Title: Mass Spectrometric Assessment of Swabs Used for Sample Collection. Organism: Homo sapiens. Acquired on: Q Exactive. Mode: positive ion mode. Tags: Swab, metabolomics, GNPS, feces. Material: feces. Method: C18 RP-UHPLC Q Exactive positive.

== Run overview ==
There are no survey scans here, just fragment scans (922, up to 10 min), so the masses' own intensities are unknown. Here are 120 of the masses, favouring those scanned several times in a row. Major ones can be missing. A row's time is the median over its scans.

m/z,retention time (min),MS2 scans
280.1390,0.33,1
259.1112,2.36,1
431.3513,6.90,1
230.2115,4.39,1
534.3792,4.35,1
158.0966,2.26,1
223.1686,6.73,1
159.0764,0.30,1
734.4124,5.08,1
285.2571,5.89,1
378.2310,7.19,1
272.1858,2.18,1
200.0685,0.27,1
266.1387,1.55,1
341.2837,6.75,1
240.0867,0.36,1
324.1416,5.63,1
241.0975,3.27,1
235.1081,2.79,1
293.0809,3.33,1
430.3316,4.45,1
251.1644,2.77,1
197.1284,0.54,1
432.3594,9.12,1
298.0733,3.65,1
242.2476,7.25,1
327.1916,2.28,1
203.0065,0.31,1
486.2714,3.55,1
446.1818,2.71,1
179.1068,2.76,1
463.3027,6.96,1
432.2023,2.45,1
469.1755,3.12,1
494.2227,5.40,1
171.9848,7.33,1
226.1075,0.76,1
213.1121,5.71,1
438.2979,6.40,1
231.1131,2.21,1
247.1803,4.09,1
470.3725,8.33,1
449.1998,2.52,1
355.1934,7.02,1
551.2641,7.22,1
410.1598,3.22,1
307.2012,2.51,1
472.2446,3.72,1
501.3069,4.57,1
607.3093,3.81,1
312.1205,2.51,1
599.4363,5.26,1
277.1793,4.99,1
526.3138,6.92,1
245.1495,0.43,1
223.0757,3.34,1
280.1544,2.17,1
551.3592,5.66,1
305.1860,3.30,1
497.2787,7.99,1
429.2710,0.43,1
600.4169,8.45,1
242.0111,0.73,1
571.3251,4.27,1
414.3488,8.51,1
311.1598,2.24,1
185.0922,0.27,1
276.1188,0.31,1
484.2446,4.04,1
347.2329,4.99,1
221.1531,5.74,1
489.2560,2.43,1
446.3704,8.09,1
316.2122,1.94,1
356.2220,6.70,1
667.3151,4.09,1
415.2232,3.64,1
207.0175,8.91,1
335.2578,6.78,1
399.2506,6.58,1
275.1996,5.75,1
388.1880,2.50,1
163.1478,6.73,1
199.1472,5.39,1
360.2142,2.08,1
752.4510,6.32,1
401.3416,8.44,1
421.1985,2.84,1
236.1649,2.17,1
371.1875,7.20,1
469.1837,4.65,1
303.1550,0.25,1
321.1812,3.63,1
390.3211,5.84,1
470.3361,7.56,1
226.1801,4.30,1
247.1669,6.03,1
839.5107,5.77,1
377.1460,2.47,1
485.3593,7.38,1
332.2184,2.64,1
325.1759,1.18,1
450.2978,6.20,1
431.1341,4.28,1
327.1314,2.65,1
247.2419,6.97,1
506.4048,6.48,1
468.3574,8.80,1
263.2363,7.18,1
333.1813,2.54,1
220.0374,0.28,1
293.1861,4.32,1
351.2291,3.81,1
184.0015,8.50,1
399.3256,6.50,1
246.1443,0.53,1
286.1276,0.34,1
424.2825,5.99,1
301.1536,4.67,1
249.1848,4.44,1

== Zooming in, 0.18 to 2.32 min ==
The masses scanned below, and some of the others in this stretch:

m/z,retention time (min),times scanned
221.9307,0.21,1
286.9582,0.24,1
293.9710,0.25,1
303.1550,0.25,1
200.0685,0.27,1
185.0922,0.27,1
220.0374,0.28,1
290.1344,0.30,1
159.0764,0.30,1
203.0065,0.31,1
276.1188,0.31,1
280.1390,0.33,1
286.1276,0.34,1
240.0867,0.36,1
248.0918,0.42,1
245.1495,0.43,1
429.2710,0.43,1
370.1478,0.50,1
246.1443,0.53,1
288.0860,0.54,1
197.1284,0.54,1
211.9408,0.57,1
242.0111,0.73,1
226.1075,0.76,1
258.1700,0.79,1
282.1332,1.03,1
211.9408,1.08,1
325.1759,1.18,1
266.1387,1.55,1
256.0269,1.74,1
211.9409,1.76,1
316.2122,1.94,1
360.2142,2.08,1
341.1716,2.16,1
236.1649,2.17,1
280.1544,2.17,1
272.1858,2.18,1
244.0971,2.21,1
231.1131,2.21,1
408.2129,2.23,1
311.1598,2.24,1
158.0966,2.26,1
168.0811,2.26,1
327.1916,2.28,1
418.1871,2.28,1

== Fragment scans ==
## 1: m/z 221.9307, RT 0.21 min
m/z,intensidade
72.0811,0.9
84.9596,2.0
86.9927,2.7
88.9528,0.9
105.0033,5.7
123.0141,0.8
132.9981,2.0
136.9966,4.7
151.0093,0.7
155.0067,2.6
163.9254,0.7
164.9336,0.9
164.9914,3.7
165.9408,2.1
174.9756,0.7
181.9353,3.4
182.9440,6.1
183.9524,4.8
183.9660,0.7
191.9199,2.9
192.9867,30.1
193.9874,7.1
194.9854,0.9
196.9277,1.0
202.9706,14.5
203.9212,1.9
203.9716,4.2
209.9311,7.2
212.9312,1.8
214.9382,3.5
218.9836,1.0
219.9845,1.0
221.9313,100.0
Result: Reads as inorganic or metal-containing ion. Confidence 0.65.

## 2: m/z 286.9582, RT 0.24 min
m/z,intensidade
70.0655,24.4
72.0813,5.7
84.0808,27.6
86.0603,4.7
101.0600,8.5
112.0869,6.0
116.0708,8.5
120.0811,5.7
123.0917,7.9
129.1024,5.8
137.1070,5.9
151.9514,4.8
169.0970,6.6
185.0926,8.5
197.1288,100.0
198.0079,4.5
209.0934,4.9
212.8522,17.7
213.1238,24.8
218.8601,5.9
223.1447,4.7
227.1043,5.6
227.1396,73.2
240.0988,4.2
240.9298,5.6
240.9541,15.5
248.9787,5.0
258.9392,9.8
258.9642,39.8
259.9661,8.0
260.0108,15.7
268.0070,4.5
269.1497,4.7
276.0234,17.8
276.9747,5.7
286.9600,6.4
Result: Neutral losses: CO to 258.9642, CH2O2 to 240.9541. Small ions: 84.0808 C5H10N+, 72.0813 C4H10N+, 70.0655 C4H8N+.

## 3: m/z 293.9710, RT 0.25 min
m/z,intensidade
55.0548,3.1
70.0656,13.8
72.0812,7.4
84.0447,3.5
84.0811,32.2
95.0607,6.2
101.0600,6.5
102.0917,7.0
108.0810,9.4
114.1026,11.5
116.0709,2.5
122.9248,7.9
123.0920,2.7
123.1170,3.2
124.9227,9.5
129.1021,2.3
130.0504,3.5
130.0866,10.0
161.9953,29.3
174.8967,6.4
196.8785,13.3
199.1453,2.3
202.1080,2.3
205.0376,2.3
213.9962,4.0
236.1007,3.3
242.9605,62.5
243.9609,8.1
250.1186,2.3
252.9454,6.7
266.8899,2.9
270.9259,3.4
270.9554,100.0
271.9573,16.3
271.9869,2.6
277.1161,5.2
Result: Small ions: 84.0811 C5H10N+, 72.0812 C4H10N+, 70.0656 C4H8N+.

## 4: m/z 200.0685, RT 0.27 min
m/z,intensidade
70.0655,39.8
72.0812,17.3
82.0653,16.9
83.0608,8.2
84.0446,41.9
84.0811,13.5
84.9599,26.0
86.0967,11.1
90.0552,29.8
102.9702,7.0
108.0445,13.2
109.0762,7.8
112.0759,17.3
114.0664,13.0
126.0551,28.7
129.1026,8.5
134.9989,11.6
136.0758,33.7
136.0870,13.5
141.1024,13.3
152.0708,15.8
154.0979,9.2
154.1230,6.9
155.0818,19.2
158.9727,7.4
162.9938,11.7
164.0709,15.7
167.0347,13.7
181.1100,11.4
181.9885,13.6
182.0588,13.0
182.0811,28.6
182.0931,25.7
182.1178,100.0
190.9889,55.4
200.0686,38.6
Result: Neutral losses: H2O to 182.0588. Small ions: 152.0708 C8H10NO2+, 136.0870 C7H10N3+, 136.0758 C8H10NO+, 126.0551 C6H8NO2+, 114.0664 C4H8N3O+, 112.0759 C6H10NO+, 109.0762 C6H9N2+, 108.0445 C6H6NO+, 90.0552 C3H8NO2+, 86.0967 C5H12N+, 84.0446 C4H6NO+, 83.0608 C4H7N2+, 82.0653 C5H8N+, 72.0812 C4H10N+, 70.0655 C4H8N+.

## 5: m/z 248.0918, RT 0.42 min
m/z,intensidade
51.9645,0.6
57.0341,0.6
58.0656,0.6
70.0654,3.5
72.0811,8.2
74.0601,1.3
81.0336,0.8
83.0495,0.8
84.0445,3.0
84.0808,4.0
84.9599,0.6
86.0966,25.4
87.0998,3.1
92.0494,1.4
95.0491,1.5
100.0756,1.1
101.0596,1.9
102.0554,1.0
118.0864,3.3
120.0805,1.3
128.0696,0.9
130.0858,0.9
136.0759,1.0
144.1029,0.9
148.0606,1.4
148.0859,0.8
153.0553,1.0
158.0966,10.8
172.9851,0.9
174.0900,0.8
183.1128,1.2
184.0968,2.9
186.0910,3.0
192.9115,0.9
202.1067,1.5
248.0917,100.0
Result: Formula candidates: C13H14NO4+ 0.88. If right, neutral C13H13NO4, [M+H]+. Assuming C13H14NO4+: fragments: 186.0910 C12H12NO+, 158.0966 C11H12N+, 148.0606 C5H10NO4+, 120.0805 C8H10N+, 101.0596 C5H9O2+, 100.0756 C5H10NO+, 95.0491 C6H7O+, 92.0494 C6H6N+, 84.0808 C5H10N+, 84.0445 C4H6NO+, 74.0601 C3H8NO+, 70.0654 C4H8N+.

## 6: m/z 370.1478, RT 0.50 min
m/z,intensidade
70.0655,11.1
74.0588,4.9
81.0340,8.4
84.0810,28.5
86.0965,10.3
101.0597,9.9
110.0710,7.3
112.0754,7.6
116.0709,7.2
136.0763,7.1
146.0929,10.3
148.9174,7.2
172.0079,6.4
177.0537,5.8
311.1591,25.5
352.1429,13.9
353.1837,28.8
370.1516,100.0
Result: Small ions: 146.0929 C5H12N3O2+, 136.0763 C8H10NO+, 116.0709 C5H10NO2+, 110.0710 C5H8N3+, 101.0597 C5H9O2+, 86.0965 C5H12N+, 84.0810 C5H10N+, 81.0340 C5H5O+, 70.0655 C4H8N+.

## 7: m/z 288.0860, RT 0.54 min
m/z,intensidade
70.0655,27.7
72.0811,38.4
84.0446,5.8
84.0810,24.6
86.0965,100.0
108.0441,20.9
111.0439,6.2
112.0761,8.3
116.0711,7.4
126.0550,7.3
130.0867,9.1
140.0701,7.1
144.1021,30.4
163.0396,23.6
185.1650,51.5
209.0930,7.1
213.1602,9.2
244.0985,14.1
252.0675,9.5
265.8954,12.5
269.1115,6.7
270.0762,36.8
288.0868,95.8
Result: Neutral losses: H2O to 270.0762. Small ions: 144.1021 C7H14NO2+, 130.0867 C6H12NO2+, 126.0550 C6H8NO2+, 116.0711 C5H10NO2+, 112.0761 C6H10NO+, 86.0965 C5H12N+, 84.0810 C5H10N+, 84.0446 C4H6NO+, 72.0811 C4H10N+, 70.0655 C4H8N+.

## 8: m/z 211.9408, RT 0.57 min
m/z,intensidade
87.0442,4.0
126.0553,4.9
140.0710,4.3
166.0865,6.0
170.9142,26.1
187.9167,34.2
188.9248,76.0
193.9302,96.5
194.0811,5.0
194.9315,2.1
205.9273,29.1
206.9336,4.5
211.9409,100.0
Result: Reads as inorganic or metal-containing ion. Confidence 0.80.

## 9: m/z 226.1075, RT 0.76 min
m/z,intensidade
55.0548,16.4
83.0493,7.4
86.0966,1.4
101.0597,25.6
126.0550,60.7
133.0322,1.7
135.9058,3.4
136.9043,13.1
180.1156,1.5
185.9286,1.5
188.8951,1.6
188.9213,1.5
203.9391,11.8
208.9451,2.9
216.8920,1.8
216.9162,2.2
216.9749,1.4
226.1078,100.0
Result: Ion formula probably C11H16NO4+. Another ion of the same compound would help confirm this. Confidence 0.57.
Peak assignments:
- 55.0548 C4H7+
- 83.0493 C5H7O+
- 101.0597 C5H9O2+
- 126.0550 C6H8NO2+
- 226.1078 C11H16NO4+ precursor

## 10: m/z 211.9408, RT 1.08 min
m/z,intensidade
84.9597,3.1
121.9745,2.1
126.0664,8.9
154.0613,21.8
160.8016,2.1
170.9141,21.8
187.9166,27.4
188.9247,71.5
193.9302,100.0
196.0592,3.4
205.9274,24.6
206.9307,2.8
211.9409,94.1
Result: Reads as inorganic or metal-containing ion. Confidence 0.80.

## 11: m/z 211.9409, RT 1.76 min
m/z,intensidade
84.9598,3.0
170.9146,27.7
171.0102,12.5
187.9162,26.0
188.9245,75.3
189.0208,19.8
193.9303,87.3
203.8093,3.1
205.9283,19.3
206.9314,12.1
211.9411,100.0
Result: Reads as inorganic or metal-containing ion. Confidence 0.80.

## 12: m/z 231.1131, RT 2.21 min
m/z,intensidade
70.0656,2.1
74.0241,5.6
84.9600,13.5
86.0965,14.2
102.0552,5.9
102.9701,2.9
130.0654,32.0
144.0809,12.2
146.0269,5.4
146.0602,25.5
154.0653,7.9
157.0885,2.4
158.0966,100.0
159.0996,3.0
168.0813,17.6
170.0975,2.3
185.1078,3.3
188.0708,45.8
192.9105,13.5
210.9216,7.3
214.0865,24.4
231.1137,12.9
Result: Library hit: Tetrahydroharman-3-carboxylic acid; C13H14N2O2; [M+H]+; CC1NC(C(=O)O)Cc2c1[nH]c1ccccc21.
Peak assignments:
- 74.0241 C2H4NO2+
- 102.0552 C4H8NO2+
- 130.0654 C9H8N+ indolylmethyl (quinolinium)
- 144.0809 C10H10N+
- 146.0602 C9H8NO+
- 154.0653 C11H8N+
- 158.0966 C11H12N+
- 168.0813 C12H10N+
- 170.0975 C12H12N+
- 185.1078 C12H13N2+
- 188.0708 C11H10NO2+
- 214.0865 C13H12NO2+
- 231.1137 C13H15N2O2+ precursor

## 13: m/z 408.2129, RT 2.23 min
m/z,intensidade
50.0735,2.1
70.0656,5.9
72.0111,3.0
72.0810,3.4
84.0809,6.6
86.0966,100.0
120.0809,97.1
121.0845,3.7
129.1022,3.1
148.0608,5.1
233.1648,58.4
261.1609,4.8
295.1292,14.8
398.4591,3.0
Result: Ion C20H30N3O6+, likely [M+H]+ of C20H29N3O6; structure open. Confidence 1.00. Likely class: Polypeptides.
Possible structures for C20H29N3O6 [M+H]+ (probability):
- Leu-Phe-Glu, CC(C)CC(N)C(=O)NC(Cc1ccccc1)C(=O)NC(CCC(=O)O)C(=O)O, p=28%
- Ile-Phe-Glu, CCC(C)C(N)C(=O)NC(Cc1ccccc1)C(=O)NC(CCC(=O)O)C(=O)O, p=17%
- none of these, p=55%
Peak assignments:
- 70.0656 C4H8N+
- 84.0809 C5H10N+
- 86.0966 C5H12N+
- 120.0809 C8H10N+
- 148.0608 C5H10NO4+
- 233.1648 C14H21N2O+
- 261.1609 C15H21N2O2+
- 295.1292 C14H19N2O5+

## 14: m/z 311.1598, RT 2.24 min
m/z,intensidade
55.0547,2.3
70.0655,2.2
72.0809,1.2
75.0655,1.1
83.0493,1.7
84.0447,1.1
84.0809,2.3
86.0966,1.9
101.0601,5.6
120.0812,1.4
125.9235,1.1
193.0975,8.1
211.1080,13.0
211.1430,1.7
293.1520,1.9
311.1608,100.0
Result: Formula only (level 4): C15H22N2O5, [M+H]+.
Peak assignments:
- 55.0547 C4H7+
- 70.0655 C4H8N+
- 72.0809 C4H10N+
- 83.0493 C5H7O+
- 84.0447 C4H6NO+
- 84.0809 C5H10N+
- 86.0966 C5H12N+
- 101.0601 C5H9O2+
- 120.0812 C8H10N+
- 193.0975 C10H13N2O2+
- 211.1080 C10H15N2O3+
- 311.1608 C15H23N2O5+ precursor

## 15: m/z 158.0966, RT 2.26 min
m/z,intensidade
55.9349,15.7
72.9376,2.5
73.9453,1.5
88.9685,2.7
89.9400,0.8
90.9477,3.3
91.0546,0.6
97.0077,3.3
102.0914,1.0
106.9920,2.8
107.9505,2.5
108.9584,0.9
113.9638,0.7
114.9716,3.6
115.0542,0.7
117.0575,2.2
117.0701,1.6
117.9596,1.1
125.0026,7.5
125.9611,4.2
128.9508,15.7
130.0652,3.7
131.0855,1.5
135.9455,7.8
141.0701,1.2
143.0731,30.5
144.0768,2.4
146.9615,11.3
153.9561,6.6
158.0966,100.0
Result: The ion is C11H12N+. Possibly formed in the source.

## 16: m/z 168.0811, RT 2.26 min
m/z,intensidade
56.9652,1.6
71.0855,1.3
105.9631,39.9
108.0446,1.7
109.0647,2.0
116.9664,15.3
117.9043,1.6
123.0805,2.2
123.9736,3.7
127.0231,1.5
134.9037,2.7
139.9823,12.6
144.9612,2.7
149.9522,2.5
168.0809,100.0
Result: The ion is C12H10N+. Possibly formed in the source.

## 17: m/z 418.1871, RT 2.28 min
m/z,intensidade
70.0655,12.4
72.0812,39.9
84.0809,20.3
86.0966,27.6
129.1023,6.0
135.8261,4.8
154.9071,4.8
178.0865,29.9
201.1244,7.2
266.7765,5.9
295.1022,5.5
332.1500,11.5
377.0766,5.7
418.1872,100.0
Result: Formula candidates: C23H24N5O3+ 0.46. Small ions: 129.1023 C6H13N2O+, 86.0966 C5H12N+, 84.0809 C5H10N+, 72.0812 C4H10N+, 70.0655 C4H8N+.

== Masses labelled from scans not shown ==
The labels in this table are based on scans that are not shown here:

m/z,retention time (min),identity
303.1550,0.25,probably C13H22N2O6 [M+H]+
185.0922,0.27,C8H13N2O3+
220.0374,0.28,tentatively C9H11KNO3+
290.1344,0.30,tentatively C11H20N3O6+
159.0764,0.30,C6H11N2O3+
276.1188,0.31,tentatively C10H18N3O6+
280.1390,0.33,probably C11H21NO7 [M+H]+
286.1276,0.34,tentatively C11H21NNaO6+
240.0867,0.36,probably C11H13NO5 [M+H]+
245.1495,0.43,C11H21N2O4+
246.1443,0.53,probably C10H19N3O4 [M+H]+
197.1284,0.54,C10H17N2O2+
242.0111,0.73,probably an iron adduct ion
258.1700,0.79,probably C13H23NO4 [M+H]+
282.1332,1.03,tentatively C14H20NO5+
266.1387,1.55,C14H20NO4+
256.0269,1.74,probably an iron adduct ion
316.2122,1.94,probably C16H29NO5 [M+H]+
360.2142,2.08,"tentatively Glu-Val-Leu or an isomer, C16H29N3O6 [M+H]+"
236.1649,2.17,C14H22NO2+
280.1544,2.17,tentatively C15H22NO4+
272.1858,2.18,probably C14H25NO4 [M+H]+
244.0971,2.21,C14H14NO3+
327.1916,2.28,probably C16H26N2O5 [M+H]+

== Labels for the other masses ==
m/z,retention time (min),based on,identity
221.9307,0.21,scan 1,probably an inorganic or metal-containing ion
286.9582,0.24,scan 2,unknown
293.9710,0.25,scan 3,unknown
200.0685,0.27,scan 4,unknown
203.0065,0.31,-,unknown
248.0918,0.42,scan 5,unknown
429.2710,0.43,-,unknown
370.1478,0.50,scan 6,unknown
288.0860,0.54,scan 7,unknown
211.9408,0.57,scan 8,probably an inorganic or metal-containing ion
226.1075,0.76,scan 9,tentatively C11H16NO4+
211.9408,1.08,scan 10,probably an inorganic or metal-containing ion
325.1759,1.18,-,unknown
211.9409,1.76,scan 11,probably an inorganic or metal-containing ion
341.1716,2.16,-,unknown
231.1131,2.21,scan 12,"putatively Tetrahydroharman-3-carboxylic acid, C13H14N2O2 [M+H]+"
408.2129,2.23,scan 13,probably C20H29N3O6 [M+H]+
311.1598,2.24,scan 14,probably C15H22N2O5 [M+H]+
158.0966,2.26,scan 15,probably C11H12N+
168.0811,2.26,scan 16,probably C12H10N+
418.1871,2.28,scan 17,unknown